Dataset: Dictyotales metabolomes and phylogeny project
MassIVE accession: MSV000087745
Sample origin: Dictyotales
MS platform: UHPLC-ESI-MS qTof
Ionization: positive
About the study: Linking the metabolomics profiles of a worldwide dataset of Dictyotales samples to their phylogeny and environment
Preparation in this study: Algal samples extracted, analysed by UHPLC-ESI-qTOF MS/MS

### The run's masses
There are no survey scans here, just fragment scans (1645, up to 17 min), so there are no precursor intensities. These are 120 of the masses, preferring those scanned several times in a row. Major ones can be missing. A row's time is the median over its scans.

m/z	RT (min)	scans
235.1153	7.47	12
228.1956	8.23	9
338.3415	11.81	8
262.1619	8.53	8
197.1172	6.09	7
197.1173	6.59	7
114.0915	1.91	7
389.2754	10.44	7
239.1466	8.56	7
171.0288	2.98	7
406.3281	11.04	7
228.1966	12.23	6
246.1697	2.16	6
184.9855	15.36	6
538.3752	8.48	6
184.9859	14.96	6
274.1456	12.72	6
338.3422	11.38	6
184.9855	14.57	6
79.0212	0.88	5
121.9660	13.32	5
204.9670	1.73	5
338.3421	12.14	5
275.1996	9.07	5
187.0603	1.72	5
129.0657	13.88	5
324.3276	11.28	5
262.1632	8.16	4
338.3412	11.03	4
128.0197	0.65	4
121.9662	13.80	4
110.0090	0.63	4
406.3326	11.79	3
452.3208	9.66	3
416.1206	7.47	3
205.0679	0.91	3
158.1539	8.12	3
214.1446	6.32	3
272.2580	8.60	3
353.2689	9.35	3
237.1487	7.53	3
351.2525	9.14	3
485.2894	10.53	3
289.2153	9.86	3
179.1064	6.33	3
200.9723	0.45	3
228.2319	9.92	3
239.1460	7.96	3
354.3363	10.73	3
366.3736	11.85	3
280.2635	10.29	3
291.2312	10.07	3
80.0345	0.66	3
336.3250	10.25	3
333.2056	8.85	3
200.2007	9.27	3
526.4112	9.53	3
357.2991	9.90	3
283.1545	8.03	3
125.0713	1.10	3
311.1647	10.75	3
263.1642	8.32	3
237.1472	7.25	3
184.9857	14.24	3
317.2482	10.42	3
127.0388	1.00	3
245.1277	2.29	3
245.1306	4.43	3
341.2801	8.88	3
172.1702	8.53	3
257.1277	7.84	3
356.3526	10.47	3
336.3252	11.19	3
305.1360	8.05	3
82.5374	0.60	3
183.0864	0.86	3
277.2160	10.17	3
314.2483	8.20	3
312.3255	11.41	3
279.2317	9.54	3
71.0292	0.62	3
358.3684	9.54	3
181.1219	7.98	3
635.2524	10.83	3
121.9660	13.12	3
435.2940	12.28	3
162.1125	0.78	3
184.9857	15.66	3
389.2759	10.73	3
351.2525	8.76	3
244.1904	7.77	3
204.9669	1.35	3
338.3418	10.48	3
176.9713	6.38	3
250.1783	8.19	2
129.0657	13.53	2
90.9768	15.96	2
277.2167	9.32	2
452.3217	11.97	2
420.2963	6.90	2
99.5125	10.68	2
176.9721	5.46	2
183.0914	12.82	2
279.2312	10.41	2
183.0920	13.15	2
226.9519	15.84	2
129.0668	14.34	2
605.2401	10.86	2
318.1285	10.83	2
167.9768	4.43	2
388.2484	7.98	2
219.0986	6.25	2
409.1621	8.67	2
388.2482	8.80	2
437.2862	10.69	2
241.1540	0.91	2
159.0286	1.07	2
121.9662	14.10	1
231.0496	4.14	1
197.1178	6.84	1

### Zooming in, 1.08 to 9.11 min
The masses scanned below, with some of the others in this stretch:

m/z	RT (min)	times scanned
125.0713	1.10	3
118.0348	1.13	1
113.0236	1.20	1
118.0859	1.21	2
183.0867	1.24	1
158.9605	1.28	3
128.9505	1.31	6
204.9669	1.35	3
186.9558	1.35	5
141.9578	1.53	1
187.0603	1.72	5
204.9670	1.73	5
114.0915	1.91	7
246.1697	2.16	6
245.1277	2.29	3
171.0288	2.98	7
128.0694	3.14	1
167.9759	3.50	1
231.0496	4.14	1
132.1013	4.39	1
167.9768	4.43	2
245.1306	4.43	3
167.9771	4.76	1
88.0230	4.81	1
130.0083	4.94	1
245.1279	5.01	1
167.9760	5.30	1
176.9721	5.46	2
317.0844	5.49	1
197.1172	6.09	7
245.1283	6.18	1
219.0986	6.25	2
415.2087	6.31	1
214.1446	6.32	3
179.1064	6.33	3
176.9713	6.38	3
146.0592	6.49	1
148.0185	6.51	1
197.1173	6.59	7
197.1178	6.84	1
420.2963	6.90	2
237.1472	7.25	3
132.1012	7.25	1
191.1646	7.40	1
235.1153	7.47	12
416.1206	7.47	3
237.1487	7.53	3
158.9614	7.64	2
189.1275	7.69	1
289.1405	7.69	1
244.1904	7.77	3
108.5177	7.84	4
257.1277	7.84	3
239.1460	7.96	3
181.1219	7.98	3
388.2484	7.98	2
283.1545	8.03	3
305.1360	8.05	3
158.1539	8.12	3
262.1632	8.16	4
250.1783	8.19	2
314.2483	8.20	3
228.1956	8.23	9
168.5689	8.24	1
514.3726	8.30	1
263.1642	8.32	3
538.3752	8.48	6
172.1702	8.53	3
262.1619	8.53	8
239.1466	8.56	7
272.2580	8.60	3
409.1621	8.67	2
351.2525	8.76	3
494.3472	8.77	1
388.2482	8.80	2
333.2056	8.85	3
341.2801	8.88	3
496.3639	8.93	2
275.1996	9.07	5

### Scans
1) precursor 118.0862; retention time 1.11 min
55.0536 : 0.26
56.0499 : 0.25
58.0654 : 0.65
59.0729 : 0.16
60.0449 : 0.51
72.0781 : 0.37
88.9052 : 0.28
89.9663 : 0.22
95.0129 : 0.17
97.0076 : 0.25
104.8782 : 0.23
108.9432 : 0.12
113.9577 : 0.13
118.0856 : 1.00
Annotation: Ion formula C5H12NO2+; adduct and structure open.

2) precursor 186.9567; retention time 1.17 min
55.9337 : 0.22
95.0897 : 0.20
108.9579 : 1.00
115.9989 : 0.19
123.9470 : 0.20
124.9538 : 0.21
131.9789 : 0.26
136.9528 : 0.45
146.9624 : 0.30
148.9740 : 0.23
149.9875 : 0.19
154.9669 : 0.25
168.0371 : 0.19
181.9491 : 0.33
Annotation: Reads as inorganic or metal-containing ion. (p = 0.65)

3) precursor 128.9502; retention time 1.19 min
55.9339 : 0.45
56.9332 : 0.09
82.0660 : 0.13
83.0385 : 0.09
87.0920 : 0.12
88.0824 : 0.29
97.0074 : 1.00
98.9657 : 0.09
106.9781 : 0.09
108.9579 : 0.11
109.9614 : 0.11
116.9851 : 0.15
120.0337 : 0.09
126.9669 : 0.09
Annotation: Ion formula probably C2H3Cl2O2+. A better scan would help confirm this. Much of the strong signal is not assigned to this ion.

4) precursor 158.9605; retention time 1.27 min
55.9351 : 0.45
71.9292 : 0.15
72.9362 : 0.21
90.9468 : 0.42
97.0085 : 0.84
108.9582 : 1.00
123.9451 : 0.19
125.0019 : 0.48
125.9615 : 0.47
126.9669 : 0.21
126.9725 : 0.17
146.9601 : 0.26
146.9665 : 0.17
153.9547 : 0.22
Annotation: Reads as inorganic or metal-containing ion. (p = 0.80)

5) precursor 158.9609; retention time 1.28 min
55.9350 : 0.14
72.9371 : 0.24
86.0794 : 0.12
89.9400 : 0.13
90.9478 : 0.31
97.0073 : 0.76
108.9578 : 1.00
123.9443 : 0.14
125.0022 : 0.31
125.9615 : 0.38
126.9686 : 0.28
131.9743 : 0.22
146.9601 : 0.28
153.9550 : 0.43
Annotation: Reads as inorganic or metal-containing ion. (p = 0.80)

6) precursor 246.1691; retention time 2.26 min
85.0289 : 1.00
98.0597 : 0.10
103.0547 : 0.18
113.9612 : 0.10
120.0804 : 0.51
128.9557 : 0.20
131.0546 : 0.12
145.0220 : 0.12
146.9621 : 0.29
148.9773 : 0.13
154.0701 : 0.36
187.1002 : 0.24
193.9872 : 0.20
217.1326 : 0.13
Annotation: Ion formula C12H24NO4+; adduct and structure open.

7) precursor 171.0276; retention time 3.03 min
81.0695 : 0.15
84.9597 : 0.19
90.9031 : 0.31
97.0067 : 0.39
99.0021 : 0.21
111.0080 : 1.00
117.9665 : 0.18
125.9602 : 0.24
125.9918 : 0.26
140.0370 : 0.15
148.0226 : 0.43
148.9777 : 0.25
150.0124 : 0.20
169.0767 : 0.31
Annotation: Ion formula probably C7H7O5+. A better scan would help confirm this. Much of the strong signal is not assigned to this ion.

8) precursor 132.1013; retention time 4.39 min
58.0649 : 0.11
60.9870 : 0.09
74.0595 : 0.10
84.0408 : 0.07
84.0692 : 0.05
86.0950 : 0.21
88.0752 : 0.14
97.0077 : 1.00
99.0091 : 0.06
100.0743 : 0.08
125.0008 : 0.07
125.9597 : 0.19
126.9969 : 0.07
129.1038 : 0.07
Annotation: C6H14NO2+; most likely C6H13NO2 as [M+H]+. No structure assigned. Much of the strong signal is not assigned to this ion.

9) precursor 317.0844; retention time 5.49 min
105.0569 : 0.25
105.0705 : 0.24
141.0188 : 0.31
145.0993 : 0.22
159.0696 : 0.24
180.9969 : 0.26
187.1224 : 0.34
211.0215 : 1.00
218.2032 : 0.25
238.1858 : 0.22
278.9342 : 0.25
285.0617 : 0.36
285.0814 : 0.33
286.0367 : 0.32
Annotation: Small ions: 141.0188 C6H5O4+, 105.0705 C8H9+. Formula: undetermined. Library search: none.

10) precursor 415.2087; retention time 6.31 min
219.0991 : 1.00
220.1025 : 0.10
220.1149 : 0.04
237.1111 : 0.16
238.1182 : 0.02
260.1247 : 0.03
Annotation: Ion formula C22H32NaO6+; adduct and structure open. (p = 0.98). Likely class: Pyrans.
Annotated peaks: 219.0991 C11H16NaO3+

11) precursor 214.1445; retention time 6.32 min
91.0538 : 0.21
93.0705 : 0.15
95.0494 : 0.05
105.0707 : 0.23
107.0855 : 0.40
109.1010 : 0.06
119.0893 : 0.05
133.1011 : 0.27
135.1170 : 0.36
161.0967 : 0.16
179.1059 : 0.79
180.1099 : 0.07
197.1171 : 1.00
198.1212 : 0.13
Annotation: C11H20NO3+; most likely C11H16O3 as [M+NH4]+. No structure assigned. (p = 0.98).
Annotated peaks: 91.0538 C7H7+ | 93.0705 C7H9+ | 95.0494 C6H7O+ | 105.0707 C8H9+ | 107.0855 C8H11+ | 109.1010 C8H13+ | 133.1011 C10H13+ | 135.1170 C10H15+ | 161.0967 C11H13O+ | 179.1059 C11H15O2+ | 197.1171 C11H17O3+
Ranked candidates for C11H16O3 [M+NH4]+: Loliolide, CC1(C)CC(O)CC2(C)OC(=O)C=C12 0.49 | 8-hydroxy-5,5-dimethyl-4-oxatricyclo[5.2.1.02,6]decan-3-one, CC1(C)OC(=O)C2C3CC(O)C(C3)C21 0.12 | none of these 0.39

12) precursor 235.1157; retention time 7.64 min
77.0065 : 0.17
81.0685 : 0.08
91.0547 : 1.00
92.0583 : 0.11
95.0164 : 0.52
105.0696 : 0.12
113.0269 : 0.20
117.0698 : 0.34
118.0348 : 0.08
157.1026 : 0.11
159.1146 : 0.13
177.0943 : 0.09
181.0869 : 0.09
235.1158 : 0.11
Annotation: Small ions: 117.0698 C9H9+, 105.0696 C8H9+, 91.0547 C7H7+. Formula: undetermined. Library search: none.

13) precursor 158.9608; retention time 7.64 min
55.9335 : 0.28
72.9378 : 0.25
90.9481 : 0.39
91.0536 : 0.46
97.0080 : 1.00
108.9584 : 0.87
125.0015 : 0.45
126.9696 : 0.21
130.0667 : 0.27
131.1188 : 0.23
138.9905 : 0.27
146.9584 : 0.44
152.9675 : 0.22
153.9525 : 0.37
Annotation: Reads as inorganic or metal-containing ion. A better scan would help confirm this. (p = 0.78)

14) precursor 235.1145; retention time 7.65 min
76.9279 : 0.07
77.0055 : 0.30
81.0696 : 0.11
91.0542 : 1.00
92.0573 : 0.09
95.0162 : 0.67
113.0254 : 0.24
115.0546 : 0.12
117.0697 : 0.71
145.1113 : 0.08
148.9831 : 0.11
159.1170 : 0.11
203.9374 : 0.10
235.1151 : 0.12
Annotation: Small ions: 159.1170 C12H15+, 117.0697 C9H9+, 115.0546 C9H7+, 91.0542 C7H7+, 81.0696 C6H9+. Formula: undetermined. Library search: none.

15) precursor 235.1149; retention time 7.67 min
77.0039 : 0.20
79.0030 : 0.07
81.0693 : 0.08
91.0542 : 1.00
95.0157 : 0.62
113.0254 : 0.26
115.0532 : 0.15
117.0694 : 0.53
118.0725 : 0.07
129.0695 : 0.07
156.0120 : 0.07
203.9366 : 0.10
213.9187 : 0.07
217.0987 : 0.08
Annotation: Small ions: 129.0695 C10H9+, 117.0694 C9H9+, 91.0542 C7H7+, 81.0693 C6H9+. Formula: undetermined. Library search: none.

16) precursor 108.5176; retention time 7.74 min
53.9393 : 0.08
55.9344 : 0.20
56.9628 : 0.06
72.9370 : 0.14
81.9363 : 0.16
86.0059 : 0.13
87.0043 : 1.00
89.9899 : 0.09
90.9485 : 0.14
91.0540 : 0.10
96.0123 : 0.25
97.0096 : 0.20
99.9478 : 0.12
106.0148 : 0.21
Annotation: Formula: undetermined. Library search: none.

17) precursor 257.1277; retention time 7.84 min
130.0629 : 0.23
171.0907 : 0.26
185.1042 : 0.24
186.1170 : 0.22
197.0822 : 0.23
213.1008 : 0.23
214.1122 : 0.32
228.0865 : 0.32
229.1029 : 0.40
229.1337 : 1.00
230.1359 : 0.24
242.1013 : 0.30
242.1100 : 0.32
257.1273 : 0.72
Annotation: Ion formula probably C15H17N2O2+. Much of the strong signal is not assigned to this ion.

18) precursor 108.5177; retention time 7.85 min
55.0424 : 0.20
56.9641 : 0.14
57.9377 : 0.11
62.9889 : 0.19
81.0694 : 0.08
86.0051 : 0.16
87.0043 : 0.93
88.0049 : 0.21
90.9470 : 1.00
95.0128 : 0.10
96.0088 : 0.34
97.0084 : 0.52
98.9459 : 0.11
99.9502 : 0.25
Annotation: Formula: undetermined. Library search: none.

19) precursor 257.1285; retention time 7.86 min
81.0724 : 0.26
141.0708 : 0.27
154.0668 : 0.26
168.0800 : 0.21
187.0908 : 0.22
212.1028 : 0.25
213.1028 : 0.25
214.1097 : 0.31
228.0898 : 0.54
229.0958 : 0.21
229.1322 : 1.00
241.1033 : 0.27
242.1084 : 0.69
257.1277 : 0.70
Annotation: Ion formula C15H17N2O2+; adduct and structure open.

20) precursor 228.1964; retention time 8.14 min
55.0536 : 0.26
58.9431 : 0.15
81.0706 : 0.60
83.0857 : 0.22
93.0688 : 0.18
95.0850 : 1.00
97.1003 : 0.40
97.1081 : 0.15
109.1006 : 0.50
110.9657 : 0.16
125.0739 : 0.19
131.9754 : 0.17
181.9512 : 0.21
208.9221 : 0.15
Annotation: Ion formula probably C13H26NO2+. (p = 0.76).
Annotated peaks: 55.0536 C4H7+ | 81.0706 C6H9+ | 83.0857 C6H11+ | 95.0850 C7H11+ | 97.1003 C7H13+ | 109.1006 C8H13+

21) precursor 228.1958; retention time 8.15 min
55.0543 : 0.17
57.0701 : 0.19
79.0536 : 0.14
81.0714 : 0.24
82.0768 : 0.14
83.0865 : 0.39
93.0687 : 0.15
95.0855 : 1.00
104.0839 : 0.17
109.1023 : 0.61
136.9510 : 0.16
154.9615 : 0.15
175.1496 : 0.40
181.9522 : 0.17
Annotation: Ion formula C13H26NO2+; adduct and structure open.

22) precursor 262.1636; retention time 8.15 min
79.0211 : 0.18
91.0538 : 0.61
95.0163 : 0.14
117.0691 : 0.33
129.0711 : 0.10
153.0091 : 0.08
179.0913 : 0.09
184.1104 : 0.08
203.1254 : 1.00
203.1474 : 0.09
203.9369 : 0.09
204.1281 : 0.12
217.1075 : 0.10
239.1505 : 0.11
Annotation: Small ions: 91.0538 C7H7+. Formula: undetermined. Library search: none.

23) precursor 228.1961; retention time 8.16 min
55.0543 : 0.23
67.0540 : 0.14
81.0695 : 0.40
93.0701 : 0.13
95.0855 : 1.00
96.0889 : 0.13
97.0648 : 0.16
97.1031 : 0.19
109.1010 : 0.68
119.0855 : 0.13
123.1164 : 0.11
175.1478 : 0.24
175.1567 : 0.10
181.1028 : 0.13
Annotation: C13H26NO2+; most likely C13H22O2 as [M+NH4]+. No structure assigned. (p = 0.82).
Annotated peaks: 55.0543 C4H7+ | 67.0540 C5H7+ | 81.0695 C6H9+ | 93.0701 C7H9+ | 95.0855 C7H11+ | 97.0648 C6H9O+ | 109.1010 C8H13+ | 119.0855 C9H11+ | 123.1164 C9H15+ | 175.1478 C13H19+

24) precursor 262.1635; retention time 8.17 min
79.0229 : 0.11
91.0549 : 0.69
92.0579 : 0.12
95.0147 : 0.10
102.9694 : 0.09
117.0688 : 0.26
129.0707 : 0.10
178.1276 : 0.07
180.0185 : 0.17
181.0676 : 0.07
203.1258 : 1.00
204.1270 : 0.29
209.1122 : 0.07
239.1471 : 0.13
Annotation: Small ions: 129.0707 C10H9+, 91.0549 C7H7+. Formula: undetermined. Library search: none.

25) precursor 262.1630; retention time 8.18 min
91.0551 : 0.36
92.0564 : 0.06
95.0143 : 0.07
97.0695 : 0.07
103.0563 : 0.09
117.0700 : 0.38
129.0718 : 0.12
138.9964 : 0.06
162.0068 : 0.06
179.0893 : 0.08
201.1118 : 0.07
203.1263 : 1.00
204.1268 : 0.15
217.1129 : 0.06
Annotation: Small ions: 117.0700 C9H9+, 91.0551 C7H7+. Formula: undetermined. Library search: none.

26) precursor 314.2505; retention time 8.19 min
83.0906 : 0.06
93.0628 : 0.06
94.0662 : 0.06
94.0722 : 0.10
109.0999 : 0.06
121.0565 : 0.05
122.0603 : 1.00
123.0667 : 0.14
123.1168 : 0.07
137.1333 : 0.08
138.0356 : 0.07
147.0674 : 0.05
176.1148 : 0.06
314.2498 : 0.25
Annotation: Small ions: 137.1333 C10H17+, 123.1168 C9H15+. Formula: undetermined. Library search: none.

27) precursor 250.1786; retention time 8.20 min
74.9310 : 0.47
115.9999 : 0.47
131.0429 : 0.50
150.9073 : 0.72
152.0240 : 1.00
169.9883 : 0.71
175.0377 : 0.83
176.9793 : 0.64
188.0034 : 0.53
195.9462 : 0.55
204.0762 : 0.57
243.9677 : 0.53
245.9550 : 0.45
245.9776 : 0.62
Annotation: Formula: undetermined. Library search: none.

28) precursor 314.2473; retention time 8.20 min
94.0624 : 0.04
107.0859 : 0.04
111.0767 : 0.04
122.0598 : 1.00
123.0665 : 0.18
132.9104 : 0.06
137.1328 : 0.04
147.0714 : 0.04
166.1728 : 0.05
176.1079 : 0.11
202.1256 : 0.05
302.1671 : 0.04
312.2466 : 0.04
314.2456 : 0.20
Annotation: Ranked ion formulas (unconfirmed): C21H32NO+ 0.65. If right, neutral C21H31NO, [M+H]+. Assuming C21H32NO+: peaks explained: 176.1079 C11H14NO+, 137.1328 C10H17+, 122.0598 C7H8NO+. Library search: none.

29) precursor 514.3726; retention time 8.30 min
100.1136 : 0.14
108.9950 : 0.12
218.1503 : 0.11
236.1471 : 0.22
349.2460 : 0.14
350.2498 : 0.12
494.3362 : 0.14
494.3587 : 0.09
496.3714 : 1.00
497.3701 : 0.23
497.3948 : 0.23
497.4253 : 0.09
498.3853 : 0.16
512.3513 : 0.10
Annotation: Ion formula probably C28H52NO7+. Much of the strong signal is not assigned to this ion.

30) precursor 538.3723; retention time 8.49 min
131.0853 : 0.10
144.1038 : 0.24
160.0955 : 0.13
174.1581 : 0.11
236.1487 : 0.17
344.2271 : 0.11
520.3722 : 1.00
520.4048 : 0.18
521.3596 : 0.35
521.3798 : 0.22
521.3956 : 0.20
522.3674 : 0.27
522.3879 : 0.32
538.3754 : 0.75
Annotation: Small ions: 131.0853 C10H11+. Formula: undetermined. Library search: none.

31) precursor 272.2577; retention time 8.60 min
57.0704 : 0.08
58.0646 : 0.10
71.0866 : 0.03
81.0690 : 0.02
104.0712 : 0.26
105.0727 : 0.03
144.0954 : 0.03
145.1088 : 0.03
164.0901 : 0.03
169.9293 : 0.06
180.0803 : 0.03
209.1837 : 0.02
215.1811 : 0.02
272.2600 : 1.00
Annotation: Ion formula C16H34NO2+; adduct and structure open. (p = 0.98). Likely class: Carboxylic acids and derivatives.
Annotated peaks: 57.0704 C4H9+ | 58.0646 C3H8N+ | 81.0690 C6H9+ | 104.0712 C4H10NO2+ | 272.2600 precursor
Ranked candidates: 2-(Dodecyldimethylammonio)acetate, CCCCCCCCCCCC[N+](C)(C)CC(=O)[O-] as [M+H]+ 0.33 | Dodecyl methacrylate, C=C(C)C(=O)OCCCCCCCCCCCC as [M+NH4]+ 0.06 | none of these 0.61

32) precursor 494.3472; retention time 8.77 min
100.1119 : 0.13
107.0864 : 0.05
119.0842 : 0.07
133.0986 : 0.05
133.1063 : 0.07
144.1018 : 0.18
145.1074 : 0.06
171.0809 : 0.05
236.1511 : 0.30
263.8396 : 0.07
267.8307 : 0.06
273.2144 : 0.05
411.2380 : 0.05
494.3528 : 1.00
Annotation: Level 3: LDGTS 18:4 | C28H47NO6 | [M+H]+.
Annotated peaks: 100.1119 C6H14N+ | 107.0864 C8H11+ | 144.1018 C7H14NO2+ | 171.0809 C12H11O+ | 494.3528 precursor

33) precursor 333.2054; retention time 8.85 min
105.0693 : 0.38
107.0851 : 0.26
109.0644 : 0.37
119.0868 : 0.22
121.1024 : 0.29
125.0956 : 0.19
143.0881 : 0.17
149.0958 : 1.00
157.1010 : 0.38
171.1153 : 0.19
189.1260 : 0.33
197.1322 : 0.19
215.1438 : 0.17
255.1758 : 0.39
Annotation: Ion formula C20H29O4+; adduct and structure open. (p = 1.00).
Annotated peaks: 105.0693 C8H9+ | 107.0851 C8H11+ | 109.0644 C7H9O+ | 125.0956 C8H13O+ | 149.0958 C10H13O+ | 157.1010 C12H13+ | 197.1322 C15H17+ | 215.1438 C15H19O+ | 255.1758 C18H23O+

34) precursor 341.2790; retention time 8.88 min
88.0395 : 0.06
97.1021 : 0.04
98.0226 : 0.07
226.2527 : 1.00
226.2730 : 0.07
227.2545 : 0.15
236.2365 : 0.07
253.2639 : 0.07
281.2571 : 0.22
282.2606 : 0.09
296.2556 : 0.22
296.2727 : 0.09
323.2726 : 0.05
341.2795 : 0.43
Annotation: Ion formula C19H37N2O3+; adduct and structure open. (p = 0.92).
Annotated peaks: 88.0395 C3H6NO2+ | 97.1021 C7H13+ | 226.2527 C15H32N+ | 236.2365 C16H30N+ | 253.2639 C16H33N2+ | 281.2571 C17H33N2O+ | 341.2795 precursor

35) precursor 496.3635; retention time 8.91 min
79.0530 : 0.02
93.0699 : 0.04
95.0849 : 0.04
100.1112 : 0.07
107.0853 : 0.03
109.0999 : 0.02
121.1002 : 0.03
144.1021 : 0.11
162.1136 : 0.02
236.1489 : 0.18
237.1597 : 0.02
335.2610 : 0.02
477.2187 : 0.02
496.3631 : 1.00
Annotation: lyso-DGTS or lyso-DGTA betaine lipid; LDGTS 18:3; C28H49NO6; [M+H]+.
Annotated peaks: 93.0699 C7H9+ | 95.0849 C7H11+ | 100.1112 C6H14N+ | 107.0853 C8H11+ | 121.1002 C9H13+ | 144.1021 C7H14NO2+ | 236.1489 C10H22NO5+ | 496.3631 precursor

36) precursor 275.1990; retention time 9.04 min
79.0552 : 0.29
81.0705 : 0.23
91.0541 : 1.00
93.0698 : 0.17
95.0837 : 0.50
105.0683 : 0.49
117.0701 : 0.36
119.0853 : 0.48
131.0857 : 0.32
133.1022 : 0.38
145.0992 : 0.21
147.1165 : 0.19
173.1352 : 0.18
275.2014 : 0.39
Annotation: Ion formula C18H27O2+; adduct and structure open. (p = 0.98).
Annotated peaks: 79.0552 C6H7+ | 81.0705 C6H9+ | 91.0541 C7H7+ | 93.0698 C7H9+ | 117.0701 C9H9+ | 119.0853 C9H11+ | 131.0857 C10H11+ | 147.1165 C11H15+ | 275.2014 precursor
Ranked candidates for C18H26O2 [M+H]+: Nandrolone, CC12CCC3C4CCC(=O)C=C4CCC3C1CCC2O 0.26 | (5alpha)-Estrane-3,17-dione, CC12CCC3C4CCC(=O)CC4CCC3C1CCC2=O 0.04 | CC12CCC3C4CCC5OC5C4CCC3C1CCC2=O 0.04 | none of these 0.66

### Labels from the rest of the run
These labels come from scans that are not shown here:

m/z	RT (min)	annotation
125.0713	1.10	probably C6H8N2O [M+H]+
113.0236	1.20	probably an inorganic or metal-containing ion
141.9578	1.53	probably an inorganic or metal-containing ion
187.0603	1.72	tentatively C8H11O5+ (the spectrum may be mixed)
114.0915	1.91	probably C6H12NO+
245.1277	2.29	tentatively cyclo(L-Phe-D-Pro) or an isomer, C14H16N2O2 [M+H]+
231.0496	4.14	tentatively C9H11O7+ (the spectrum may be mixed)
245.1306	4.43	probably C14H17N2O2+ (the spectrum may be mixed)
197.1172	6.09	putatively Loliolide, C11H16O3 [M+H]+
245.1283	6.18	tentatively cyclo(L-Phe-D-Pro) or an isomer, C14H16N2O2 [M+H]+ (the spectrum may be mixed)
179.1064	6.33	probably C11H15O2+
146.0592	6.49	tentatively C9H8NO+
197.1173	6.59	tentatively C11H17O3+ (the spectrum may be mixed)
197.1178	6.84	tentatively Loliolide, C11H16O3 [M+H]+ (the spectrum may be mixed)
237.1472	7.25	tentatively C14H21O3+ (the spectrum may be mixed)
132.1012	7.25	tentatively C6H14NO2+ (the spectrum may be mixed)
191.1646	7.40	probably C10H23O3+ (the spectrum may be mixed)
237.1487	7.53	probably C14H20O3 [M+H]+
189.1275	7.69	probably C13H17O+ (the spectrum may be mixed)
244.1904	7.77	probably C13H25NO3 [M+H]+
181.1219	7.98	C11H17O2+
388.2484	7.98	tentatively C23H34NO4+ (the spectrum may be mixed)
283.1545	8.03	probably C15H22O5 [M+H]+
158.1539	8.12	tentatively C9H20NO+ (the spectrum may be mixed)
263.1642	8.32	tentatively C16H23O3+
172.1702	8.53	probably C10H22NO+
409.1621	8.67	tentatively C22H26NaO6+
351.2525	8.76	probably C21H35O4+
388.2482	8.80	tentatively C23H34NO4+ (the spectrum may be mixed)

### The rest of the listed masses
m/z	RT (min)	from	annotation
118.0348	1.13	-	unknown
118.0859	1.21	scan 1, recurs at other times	probably C5H12NO2+ (perhaps background, or a peak's tail)
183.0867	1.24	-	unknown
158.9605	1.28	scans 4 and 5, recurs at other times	probably an inorganic or metal-containing ion (perhaps background, or a peak's tail)
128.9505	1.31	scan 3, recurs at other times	tentatively C2H3Cl2O2+ (the spectrum may be mixed) (perhaps background, or a peak's tail)
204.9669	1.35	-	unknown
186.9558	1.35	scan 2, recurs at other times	probably an inorganic or metal-containing ion (perhaps background, or a peak's tail)
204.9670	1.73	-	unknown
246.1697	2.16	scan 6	probably C12H24NO4+
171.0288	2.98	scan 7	tentatively C7H7O5+ (the spectrum may be mixed)
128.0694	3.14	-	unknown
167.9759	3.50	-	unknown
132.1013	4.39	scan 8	probably C6H13NO2 [M+H]+ (the spectrum may be mixed)
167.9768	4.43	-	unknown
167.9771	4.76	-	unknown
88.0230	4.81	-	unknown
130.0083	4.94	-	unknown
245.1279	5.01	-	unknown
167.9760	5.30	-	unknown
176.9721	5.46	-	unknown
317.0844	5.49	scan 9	unknown
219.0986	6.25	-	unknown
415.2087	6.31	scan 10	C22H32NaO6+
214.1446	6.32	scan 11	probably C11H16O3 [M+NH4]+
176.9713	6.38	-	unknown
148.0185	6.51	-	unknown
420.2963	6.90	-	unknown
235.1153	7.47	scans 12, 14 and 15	unknown
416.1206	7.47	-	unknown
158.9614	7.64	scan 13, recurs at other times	probably an inorganic or metal-containing ion (perhaps background, or a peak's tail)
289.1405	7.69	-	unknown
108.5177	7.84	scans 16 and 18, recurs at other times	unknown (perhaps background, or a peak's tail)
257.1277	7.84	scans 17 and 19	tentatively C15H17N2O2+ (the spectrum may be mixed)
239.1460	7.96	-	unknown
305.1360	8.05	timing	probably [M+Na]+ of the molecule that gives 283.1545 (C15H22O5)
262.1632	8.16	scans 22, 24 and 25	unknown
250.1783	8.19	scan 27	unknown
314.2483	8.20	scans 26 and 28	unknown
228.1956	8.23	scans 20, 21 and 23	probably C13H22O2 [M+NH4]+
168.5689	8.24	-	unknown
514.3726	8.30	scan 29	tentatively C28H52NO7+ (the spectrum may be mixed)
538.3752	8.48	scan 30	unknown
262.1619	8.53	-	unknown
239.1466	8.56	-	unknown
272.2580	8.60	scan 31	C16H34NO2+
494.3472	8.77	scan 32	LDGTS 18:4, C28H47NO6 [M+H]+
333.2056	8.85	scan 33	C20H29O4+
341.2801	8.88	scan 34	C19H37N2O3+
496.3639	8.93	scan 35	LDGTS 18:3, C28H49NO6 [M+H]+
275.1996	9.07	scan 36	C18H27O2+

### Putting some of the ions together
- At 8.03 min, 2 masses probably come from one molecule, C15H22O5: 283.1545 [M+H]+ and 305.1360 [M+Na]+.